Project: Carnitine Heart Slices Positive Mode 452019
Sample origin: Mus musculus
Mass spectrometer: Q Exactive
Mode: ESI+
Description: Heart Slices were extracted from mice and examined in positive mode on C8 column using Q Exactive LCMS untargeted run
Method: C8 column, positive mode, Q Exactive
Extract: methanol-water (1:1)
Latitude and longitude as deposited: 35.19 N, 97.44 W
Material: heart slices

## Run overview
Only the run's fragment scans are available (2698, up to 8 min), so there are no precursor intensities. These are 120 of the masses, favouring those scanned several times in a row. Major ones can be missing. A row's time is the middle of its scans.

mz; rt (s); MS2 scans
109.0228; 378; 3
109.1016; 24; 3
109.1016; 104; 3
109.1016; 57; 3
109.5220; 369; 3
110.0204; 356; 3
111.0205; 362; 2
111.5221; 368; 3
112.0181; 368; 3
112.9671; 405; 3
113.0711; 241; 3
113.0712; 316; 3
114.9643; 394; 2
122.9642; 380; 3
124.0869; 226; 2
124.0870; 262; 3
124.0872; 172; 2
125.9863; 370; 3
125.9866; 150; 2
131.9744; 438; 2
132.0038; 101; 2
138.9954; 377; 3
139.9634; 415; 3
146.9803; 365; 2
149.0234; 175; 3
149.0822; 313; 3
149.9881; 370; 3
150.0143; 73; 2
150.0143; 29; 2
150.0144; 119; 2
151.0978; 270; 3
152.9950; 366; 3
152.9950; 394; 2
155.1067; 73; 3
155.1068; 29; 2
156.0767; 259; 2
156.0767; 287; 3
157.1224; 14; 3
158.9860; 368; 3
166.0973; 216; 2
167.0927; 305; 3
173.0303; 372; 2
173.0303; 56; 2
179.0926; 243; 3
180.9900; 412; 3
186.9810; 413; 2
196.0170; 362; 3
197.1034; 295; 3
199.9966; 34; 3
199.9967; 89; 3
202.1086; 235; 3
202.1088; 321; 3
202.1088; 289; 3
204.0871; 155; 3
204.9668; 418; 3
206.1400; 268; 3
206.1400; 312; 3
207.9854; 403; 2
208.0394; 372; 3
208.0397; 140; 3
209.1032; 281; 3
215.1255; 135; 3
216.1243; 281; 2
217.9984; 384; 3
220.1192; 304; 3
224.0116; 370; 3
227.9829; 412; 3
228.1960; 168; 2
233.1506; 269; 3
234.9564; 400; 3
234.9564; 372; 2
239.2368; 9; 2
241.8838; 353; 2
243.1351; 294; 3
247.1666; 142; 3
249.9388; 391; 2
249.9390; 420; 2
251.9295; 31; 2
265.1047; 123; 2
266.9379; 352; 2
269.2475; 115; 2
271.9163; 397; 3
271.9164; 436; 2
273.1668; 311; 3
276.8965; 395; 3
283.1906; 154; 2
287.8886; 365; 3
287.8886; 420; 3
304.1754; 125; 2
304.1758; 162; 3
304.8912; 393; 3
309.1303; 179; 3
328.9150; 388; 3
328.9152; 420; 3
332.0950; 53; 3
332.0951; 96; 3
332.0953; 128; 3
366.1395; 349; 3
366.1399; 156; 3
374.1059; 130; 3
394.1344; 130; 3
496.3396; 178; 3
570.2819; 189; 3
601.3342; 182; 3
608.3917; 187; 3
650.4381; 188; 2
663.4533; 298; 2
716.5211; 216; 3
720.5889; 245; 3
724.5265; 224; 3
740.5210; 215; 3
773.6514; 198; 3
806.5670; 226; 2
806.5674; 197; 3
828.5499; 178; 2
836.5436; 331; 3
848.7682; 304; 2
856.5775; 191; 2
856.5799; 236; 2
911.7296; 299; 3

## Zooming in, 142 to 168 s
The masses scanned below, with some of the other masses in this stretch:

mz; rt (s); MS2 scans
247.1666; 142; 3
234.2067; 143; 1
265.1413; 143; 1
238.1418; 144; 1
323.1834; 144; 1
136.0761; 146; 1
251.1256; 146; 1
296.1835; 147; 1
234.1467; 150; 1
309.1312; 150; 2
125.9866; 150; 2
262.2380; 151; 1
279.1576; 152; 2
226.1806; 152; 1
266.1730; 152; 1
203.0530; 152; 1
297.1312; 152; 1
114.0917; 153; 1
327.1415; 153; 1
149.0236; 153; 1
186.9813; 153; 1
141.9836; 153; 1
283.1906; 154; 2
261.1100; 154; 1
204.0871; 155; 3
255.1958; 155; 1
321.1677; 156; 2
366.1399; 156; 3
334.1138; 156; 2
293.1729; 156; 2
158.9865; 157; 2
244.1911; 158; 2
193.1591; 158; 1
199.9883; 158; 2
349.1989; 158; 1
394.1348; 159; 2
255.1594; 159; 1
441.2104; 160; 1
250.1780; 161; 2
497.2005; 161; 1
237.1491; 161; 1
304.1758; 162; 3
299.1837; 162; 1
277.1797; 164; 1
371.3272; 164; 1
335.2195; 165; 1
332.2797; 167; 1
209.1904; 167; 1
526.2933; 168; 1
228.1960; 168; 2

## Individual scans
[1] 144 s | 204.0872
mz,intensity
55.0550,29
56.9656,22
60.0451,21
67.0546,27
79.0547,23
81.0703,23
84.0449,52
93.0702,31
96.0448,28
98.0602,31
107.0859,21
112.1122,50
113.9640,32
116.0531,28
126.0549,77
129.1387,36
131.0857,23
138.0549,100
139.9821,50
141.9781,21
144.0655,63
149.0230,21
Best ion formula, uncertain: C8H14NO5+. Confidence 0.86.
Structure candidates for C8H15NO6 [M+H-H2O]+, most likely first:
N-acetylglucosamine, CC(=O)NC1C(O)OC(CO)C(O)C1O, p=0.10
N-Acetyl-D-Mannosamine, CC(=O)NC(C=O)C(O)C(O)C(O)CO, p=0.09
other, p=0.81
Assigned peaks:
m/z 144.0655 C6H10NO3+ loss of C2H4O2
m/z 138.0549 C7H8NO2+
m/z 126.0549 C6H8NO2+ loss of C2H6O3
m/z 98.0602 C5H8NO+
m/z 96.0448 C5H6NO+
m/z 93.0702 C7H9+
m/z 84.0449 C4H6NO+
m/z 81.0703 C6H9+
m/z 79.0547 C6H7+
m/z 67.0546 C5H7+
m/z 60.0451 C2H6NO+
m/z 55.0550 C4H7+

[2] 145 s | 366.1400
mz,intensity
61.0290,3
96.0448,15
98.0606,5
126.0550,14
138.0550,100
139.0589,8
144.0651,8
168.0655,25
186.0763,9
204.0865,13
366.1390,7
Gal.beta.1-4GlcNAc, CC(=O)NC1C(O)OC(CO)C(OC2OC(CO)C(O)C(O)C2O)C1O or a close isomer (C14H25NO11, [M+H-H2O]+). Confidence 0.95. Class: Organooxygen compounds.
Structure candidates for C14H25NO11 [M+H-H2O]+, most likely first:
Gal.beta.1-4GlcNAc, CC(=O)NC1C(O)OC(CO)C(OC2OC(CO)C(O)C(O)C2O)C1O, p=0.33
Glycan Lacto-N-biose, CC(=O)NC1C(O)OC(CO)C(O)C1OC1OC(CO)C(O)C(O)C1O, p=0.06
other, p=0.61
Assigned peaks:
m/z 366.1390 precursor
m/z 204.0865 C8H14NO5+
m/z 186.0763 C8H12NO4+
m/z 168.0655 C8H10NO3+
m/z 144.0651 C6H10NO3+
m/z 138.0550 C7H8NO2+
m/z 126.0550 C6H8NO2+
m/z 98.0606 C5H8NO+
m/z 96.0448 C5H6NO+

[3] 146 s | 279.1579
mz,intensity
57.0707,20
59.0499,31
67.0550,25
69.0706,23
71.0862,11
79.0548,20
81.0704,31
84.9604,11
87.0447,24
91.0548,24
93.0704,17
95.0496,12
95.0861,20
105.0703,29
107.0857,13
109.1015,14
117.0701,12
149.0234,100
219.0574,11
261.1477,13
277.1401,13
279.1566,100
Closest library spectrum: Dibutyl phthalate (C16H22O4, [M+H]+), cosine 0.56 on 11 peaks; too weak to name it. Tentative formulas, best first: C16H23O4+, score 0.69. Under C16H23O4+: peaks explained: 149.0234 C8H5O3+, 117.0701 C9H9+, 109.1015 C8H13+, 107.0857 C8H11+, 105.0703 C8H9+, 95.0861 C7H11+, 95.0496 C6H7O+, 93.0704 C7H9+, 91.0548 C7H7+, 87.0447 C4H7O2+, 81.0704 C6H9+, 79.0548 C6H7+, 71.0862 C5H11+, 69.0706 C5H9+, 67.0550 C5H7+, 59.0499 C3H7O+, 57.0707 C4H9+. Losses from the precursor: H2O to 261.1477.

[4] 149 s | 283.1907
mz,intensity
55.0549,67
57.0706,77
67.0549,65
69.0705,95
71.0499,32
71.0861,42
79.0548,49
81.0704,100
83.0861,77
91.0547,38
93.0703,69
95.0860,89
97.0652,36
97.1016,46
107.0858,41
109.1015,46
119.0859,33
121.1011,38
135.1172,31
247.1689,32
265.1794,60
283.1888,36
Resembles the [M+H]+ spectrum of FA 20:3;O2 (m/z 339.2530); the precursor differs by -C4H8. Formula C16H26O4, [M+H]+. The formula is firmer than the structure.
Assigned peaks:
m/z 283.1888 precursor
m/z 135.1172 C10H15+
m/z 121.1011 C9H13+
m/z 119.0859 C9H11+
m/z 109.1015 C8H13+
m/z 107.0858 C8H11+
m/z 97.1016 C7H13+
m/z 97.0652 C6H9O+
m/z 95.0860 C7H11+
m/z 93.0703 C7H9+
m/z 91.0547 C7H7+
m/z 83.0861 C6H11+
m/z 81.0704 C6H9+
m/z 79.0548 C6H7+
m/z 71.0861 C5H11+
m/z 69.0705 C5H9+
m/z 67.0549 C5H7+
m/z 57.0706 C4H9+
m/z 55.0549 C4H7+

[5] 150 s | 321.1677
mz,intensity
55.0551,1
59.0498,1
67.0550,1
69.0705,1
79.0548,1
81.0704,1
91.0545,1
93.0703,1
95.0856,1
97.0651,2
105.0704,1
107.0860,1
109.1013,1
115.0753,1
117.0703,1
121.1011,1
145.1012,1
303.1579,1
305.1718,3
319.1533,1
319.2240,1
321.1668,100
Best ion formula, uncertain: C16H26NaO5+. This scan alone may not settle the call. Confidence 0.57.
Assigned peaks:
m/z 321.1668 precursor
m/z 303.1579 C16H24NaO4+ loss of H2O
m/z 145.1012 C11H13+
m/z 121.1011 C9H13+
m/z 117.0703 C9H9+
m/z 115.0753 C6H11O2+
m/z 109.1013 C8H13+
m/z 107.0860 C8H11+
m/z 105.0704 C8H9+
m/z 97.0651 C6H9O+
m/z 95.0856 C7H11+
m/z 93.0703 C7H9+
m/z 91.0545 C7H7+
m/z 81.0704 C6H9+
m/z 79.0548 C6H7+
m/z 69.0705 C5H9+
m/z 67.0550 C5H7+
m/z 59.0498 C3H7O+
m/z 55.0551 C4H7+

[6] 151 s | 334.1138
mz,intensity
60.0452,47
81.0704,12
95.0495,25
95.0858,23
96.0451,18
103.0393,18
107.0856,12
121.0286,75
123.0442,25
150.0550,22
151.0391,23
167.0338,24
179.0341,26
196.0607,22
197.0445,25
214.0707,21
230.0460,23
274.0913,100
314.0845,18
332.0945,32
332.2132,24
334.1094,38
The ion is C13H20NO9+. Confidence 0.99.
Assigned peaks:
m/z 230.0460 C12H8NO4+
m/z 214.0707 C9H12NO5+
m/z 197.0445 C9H9O5+
m/z 196.0607 C9H10NO4+
m/z 179.0341 C9H7O4+
m/z 167.0338 C8H7O4+
m/z 151.0391 C8H7O3+
m/z 150.0550 C8H8NO2+
m/z 123.0442 C7H7O2+
m/z 121.0286 C7H5O2+
m/z 107.0856 C8H11+
m/z 103.0393 C4H7O3+
m/z 96.0451 C5H6NO+
m/z 95.0858 C7H11+
m/z 95.0495 C6H7O+
m/z 81.0704 C6H9+
m/z 60.0452 C2H6NO+

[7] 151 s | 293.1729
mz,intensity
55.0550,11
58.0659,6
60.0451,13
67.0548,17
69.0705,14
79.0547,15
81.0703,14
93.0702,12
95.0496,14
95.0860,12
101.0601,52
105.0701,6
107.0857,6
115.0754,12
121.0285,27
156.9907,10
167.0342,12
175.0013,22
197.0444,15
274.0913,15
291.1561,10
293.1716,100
Fragments with one fitting formula: 115.0754 C6H11O2+, 107.0857 C8H11+, 101.0601 C5H9O2+, 95.0860 C7H11+, 95.0496 C6H7O+, 93.0702 C7H9+, 81.0703 C6H9+, 79.0547 C6H7+, 69.0705 C5H9+, 67.0548 C5H7+, 60.0451 C2H6NO+, 58.0659 C3H8N+, 55.0550 C4H7+.

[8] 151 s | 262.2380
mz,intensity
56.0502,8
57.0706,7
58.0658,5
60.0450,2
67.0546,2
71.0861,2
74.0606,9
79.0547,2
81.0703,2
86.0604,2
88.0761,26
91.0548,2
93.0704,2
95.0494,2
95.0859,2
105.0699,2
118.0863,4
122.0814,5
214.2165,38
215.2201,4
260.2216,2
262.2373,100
Tentatively N,N-bis(2-hydroxyethyl)decan-1-amine oxide, CCCCCCCCCC[N+]([O-])(CCO)CCO or a related isomer (C14H31NO3, [M+H]+). Confidence 0.61.
Assigned peaks:
m/z 262.2373 precursor
m/z 214.2165 C13H28NO+ loss of CH4O2
m/z 122.0814 C4H12NO3+
m/z 118.0863 C5H12NO2+
m/z 105.0699 C8H9+
m/z 95.0859 C7H11+
m/z 95.0494 C6H7O+
m/z 93.0704 C7H9+
m/z 91.0548 C7H7+
m/z 88.0761 C4H10NO+
m/z 86.0604 C4H8NO+
m/z 81.0703 C6H9+
m/z 79.0547 C6H7+
m/z 74.0606 C3H8NO+
m/z 71.0861 C5H11+
m/z 67.0546 C5H7+
m/z 60.0450 C2H6NO+
m/z 58.0658 C3H8N+
m/z 57.0706 C4H9+
m/z 56.0502 C3H6N+

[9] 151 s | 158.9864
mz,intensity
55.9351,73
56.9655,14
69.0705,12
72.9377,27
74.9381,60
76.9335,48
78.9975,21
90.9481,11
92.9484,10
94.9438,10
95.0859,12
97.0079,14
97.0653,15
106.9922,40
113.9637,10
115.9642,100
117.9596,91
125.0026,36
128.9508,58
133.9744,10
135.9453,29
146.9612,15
Likely inorganic or metal-containing ion. Confidence 0.80.

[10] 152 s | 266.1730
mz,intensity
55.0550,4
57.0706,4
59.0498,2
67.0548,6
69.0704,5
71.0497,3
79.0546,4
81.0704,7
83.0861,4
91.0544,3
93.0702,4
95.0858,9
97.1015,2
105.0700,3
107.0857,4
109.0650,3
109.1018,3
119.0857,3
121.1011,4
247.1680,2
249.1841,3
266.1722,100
Best ion formula, uncertain: C13H25NNaO3+. Another ion of the same compound would help confirm this. Confidence 0.89.
Assigned peaks:
m/z 266.1722 precursor
m/z 121.1011 C9H13+
m/z 119.0857 C9H11+
m/z 109.1018 C8H13+
m/z 109.0650 C7H9O+
m/z 107.0857 C8H11+
m/z 105.0700 C8H9+
m/z 97.1015 C7H13+
m/z 95.0858 C7H11+
m/z 93.0702 C7H9+
m/z 91.0544 C7H7+
m/z 83.0861 C6H11+
m/z 81.0704 C6H9+
m/z 79.0546 C6H7+
m/z 71.0497 C4H7O+
m/z 69.0704 C5H9+
m/z 67.0548 C5H7+
m/z 59.0498 C3H7O+
m/z 57.0706 C4H9+
m/z 55.0550 C4H7+

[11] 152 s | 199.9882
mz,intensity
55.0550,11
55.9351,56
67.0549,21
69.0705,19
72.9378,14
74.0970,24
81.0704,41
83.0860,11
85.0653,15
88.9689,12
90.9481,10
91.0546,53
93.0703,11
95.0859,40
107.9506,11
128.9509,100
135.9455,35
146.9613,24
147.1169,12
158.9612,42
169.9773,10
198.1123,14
Reads as iron adduct ion (FeC5H8N2O3+). Confidence 0.96.

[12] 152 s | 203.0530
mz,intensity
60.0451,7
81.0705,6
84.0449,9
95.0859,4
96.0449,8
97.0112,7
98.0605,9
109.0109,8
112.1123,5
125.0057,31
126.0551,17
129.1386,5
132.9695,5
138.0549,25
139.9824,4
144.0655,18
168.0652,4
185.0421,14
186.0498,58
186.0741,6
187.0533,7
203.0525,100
[M+H]+ of C12H10OS, probably Diphenylsulfoxide, [O-][S+](c1ccccc1)c1ccccc1. Confidence 0.89.
Structure candidates for C12H10OS [M+H]+, most likely first:
Diphenylsulfoxide, [O-][S+](c1ccccc1)c1ccccc1, p=0.89
other, p=0.11
Assigned peaks:
m/z 203.0525 precursor
m/z 186.0498 C12H10S+•
m/z 185.0421 C12H9S+ loss of H2O
m/z 125.0057 C6H5OS+ loss of C6H6
m/z 109.0109 C6H5S+ loss of C6H6O
m/z 97.0112 C5H5S+

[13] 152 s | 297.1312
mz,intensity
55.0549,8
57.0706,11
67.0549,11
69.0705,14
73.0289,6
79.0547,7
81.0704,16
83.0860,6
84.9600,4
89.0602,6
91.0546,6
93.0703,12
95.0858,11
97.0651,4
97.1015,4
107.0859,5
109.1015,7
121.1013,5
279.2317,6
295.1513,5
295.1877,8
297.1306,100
Best ion formula, uncertain: C13H22NaO6+. Another ion of the same compound would help confirm this. Confidence 0.79.
Assigned peaks:
m/z 297.1306 precursor
m/z 121.1013 C9H13+
m/z 109.1015 C8H13+
m/z 107.0859 C8H11+
m/z 97.1015 C7H13+
m/z 97.0651 C6H9O+
m/z 95.0858 C7H11+
m/z 93.0703 C7H9+
m/z 91.0546 C7H7+
m/z 89.0602 C4H9O2+
m/z 83.0860 C6H11+
m/z 81.0704 C6H9+
m/z 79.0547 C6H7+
m/z 73.0289 C3H5O2+
m/z 69.0705 C5H9+
m/z 67.0549 C5H7+
m/z 57.0706 C4H9+
m/z 55.0549 C4H7+

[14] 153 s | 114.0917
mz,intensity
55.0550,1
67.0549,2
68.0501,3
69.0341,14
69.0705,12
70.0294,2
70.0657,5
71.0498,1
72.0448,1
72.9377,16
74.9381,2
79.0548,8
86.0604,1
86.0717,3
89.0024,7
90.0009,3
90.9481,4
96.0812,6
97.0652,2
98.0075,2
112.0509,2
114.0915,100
C6H12NO+; most likely C6H11NO as [M+H]+. No structure assigned. Confidence 0.72.
Structure candidates, most likely first:
Caprolactam, OC1=NCCCCC1 as [M+H]+, p=0.39
Aminocaproic acid, NCCCCCC(=O)O as [M+H-H2O]+, p=0.15
other, p=0.46
Assigned peaks:
m/z 114.0915 precursor
m/z 97.0652 C6H9O+ loss of NH3
m/z 96.0812 C6H10N+ loss of H2O
m/z 86.0604 C4H8NO+ loss of C2H4
m/z 79.0548 C6H7+ loss of H2O + NH3
m/z 72.0448 C3H6NO+ loss of C3H6
m/z 71.0498 C4H7O+ loss of C2H5N
m/z 70.0657 C4H8N+ loss of C2H4O
m/z 70.0294 C3H4NO+ loss of C3H8
m/z 69.0705 C5H9+ loss of CH3NO
m/z 69.0341 C4H5O+ loss of C2H7N
m/z 68.0501 C4H6N+ loss of C2H6O
m/z 67.0549 C5H7+ loss of CH5NO
m/z 55.0550 C4H7+ loss of C2H5NO

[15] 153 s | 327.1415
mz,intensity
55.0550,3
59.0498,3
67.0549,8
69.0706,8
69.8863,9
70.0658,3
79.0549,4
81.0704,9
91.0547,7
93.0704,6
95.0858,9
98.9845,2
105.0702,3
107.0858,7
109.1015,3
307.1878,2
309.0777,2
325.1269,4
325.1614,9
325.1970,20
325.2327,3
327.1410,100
Fragments with one fitting formula: 109.1015 C8H13+, 107.0858 C8H11+, 105.0702 C8H9+, 95.0858 C7H11+, 93.0704 C7H9+, 91.0547 C7H7+, 81.0704 C6H9+, 79.0549 C6H7+, 70.0658 C4H8N+, 69.0706 C5H9+, 67.0549 C5H7+, 59.0498 C3H7O+, 55.0550 C4H7+.

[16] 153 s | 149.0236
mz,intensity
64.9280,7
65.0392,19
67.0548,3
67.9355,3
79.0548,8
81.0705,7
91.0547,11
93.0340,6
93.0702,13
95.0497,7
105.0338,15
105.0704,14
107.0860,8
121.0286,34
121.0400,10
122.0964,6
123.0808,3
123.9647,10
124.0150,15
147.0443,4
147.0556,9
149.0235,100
The ion is C8H5O3+.

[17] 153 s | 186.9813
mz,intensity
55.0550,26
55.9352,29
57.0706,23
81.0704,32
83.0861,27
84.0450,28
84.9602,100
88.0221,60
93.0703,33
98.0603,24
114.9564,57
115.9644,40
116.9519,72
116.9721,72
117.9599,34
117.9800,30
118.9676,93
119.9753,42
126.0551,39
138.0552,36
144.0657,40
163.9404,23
Likely inorganic or metal-containing ion. Confidence 0.80.

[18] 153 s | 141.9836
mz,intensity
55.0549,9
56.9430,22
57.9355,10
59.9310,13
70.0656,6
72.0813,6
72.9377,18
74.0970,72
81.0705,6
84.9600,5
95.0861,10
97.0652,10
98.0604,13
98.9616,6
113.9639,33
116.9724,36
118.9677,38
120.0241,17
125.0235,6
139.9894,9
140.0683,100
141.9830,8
Likely inorganic or metal-containing ion. This scan alone may not settle the call. Confidence 0.78.

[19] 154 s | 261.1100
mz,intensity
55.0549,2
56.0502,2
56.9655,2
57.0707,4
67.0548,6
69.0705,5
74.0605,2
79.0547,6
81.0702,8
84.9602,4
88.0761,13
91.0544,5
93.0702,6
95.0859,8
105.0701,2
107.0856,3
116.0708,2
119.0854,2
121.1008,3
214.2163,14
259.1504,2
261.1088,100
Fragments with one fitting formula: 119.0854 C9H11+, 116.0708 C5H10NO2+, 107.0856 C8H11+, 105.0701 C8H9+, 95.0859 C7H11+, 93.0702 C7H9+, 91.0544 C7H7+, 88.0761 C4H10NO+, 81.0702 C6H9+, 79.0547 C6H7+, 74.0605 C3H8NO+, 69.0705 C5H9+, 67.0548 C5H7+, 57.0707 C4H9+, 56.0502 C3H6N+, 55.0549 C4H7+.

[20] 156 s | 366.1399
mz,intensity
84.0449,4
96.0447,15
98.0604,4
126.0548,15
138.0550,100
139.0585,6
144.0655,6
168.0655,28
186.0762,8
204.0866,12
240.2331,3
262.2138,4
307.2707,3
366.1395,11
Gal.beta.1-4GlcNAc, CC(=O)NC1C(O)OC(CO)C(OC2OC(CO)C(O)C(O)C2O)C1O or a close isomer (C14H25NO11, [M+H-H2O]+). Confidence 0.94.
Structure candidates for C14H25NO11 [M+H-H2O]+, most likely first:
Gal.beta.1-4GlcNAc, CC(=O)NC1C(O)OC(CO)C(OC2OC(CO)C(O)C(O)C2O)C1O, p=0.32
Glycan Lacto-N-biose, CC(=O)NC1C(O)OC(CO)C(O)C1OC1OC(CO)C(O)C(O)C1O, p=0.06
other, p=0.62
Assigned peaks:
m/z 366.1395 precursor
m/z 204.0866 C8H14NO5+
m/z 186.0762 C8H12NO4+
m/z 168.0655 C8H10NO3+
m/z 144.0655 C6H10NO3+
m/z 138.0550 C7H8NO2+
m/z 126.0548 C6H8NO2+
m/z 98.0604 C5H8NO+
m/z 96.0447 C5H6NO+

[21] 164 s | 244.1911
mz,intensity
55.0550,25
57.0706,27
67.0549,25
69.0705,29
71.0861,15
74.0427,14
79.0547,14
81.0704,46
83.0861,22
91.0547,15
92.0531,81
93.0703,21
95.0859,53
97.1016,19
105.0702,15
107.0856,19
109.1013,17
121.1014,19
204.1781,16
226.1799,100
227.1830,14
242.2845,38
The ion is C13H26NO3+. Confidence 1.00.
Assigned peaks:
m/z 226.1799 C13H24NO2+ loss of H2O
m/z 121.1014 C9H13+
m/z 109.1013 C8H13+
m/z 107.0856 C8H11+
m/z 105.0702 C8H9+
m/z 97.1016 C7H13+
m/z 95.0859 C7H11+
m/z 93.0703 C7H9+
m/z 91.0547 C7H7+
m/z 83.0861 C6H11+
m/z 81.0704 C6H9+
m/z 79.0547 C6H7+
m/z 71.0861 C5H11+
m/z 69.0705 C5H9+
m/z 67.0549 C5H7+
m/z 57.0706 C4H9+
m/z 55.0550 C4H7+

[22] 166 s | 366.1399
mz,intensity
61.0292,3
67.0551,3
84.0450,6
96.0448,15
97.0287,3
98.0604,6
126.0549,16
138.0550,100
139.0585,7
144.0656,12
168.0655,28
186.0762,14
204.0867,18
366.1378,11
Gal.beta.1-4GlcNAc, CC(=O)NC1C(O)OC(CO)C(OC2OC(CO)C(O)C(O)C2O)C1O or a close isomer (C14H25NO11, [M+H-H2O]+). Confidence 0.93.
Structure candidates for C14H25NO11 [M+H-H2O]+, most likely first:
Gal.beta.1-4GlcNAc, CC(=O)NC1C(O)OC(CO)C(OC2OC(CO)C(O)C(O)C2O)C1O, p=0.32
Glycan Lacto-N-biose, CC(=O)NC1C(O)OC(CO)C(O)C1OC1OC(CO)C(O)C(O)C1O, p=0.06
other, p=0.62
Assigned peaks:
m/z 366.1378 precursor
m/z 204.0867 C8H14NO5+
m/z 186.0762 C8H12NO4+
m/z 168.0655 C8H10NO3+
m/z 144.0656 C6H10NO3+
m/z 138.0550 C7H8NO2+
m/z 126.0549 C6H8NO2+
m/z 98.0604 C5H8NO+
m/z 96.0448 C5H6NO+
m/z 84.0450 C4H6NO+

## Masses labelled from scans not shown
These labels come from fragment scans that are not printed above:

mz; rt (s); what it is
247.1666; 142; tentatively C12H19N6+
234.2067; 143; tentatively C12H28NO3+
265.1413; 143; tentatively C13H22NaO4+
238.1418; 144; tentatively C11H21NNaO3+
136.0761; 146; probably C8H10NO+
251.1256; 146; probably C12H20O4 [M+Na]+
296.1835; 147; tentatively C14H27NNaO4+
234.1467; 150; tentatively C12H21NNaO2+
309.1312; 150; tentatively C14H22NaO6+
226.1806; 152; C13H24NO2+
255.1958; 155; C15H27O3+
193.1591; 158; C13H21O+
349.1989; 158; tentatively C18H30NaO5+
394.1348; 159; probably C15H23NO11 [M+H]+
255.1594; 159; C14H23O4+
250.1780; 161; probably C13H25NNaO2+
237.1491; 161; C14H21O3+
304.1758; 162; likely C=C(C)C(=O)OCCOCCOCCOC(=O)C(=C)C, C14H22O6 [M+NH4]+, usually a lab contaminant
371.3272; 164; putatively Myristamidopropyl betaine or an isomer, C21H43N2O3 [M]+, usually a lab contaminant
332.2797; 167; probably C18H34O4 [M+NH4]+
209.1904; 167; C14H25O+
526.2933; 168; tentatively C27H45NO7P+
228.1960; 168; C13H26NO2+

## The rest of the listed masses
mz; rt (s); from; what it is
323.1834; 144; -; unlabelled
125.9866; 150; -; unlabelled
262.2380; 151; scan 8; tentatively N,N-bis(2-hydroxyethyl)decan-1-amine oxide or an isomer, C14H31NO3 [M+H]+, usually a lab contaminant
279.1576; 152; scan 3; unlabelled
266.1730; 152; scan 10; tentatively C13H25NNaO3+
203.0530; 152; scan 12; likely Diphenylsulfoxide, C12H10OS [M+H]+, usually a lab contaminant
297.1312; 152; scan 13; tentatively C13H22NaO6+
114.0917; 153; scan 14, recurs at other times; probably C6H11NO [M+H]+ (perhaps background, or a peak's tail)
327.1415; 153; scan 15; unlabelled
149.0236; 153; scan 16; probably C8H5O3+
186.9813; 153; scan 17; probably an inorganic or metal-containing ion
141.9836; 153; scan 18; probably an inorganic or metal-containing ion
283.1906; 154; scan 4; probably C16H26O4 [M+H]+
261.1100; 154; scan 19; unlabelled
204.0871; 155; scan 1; tentatively C8H14NO5+
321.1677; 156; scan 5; tentatively C16H26NaO5+
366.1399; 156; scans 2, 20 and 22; Gal.beta.1-4GlcNAc or an isomer, C14H25NO11 [M+H-H2O]+
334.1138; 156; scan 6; C13H20NO9+
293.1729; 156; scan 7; unlabelled
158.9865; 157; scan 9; probably an inorganic or metal-containing ion
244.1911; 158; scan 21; C13H26NO3+
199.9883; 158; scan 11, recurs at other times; probably an iron adduct ion (perhaps background, or a peak's tail)
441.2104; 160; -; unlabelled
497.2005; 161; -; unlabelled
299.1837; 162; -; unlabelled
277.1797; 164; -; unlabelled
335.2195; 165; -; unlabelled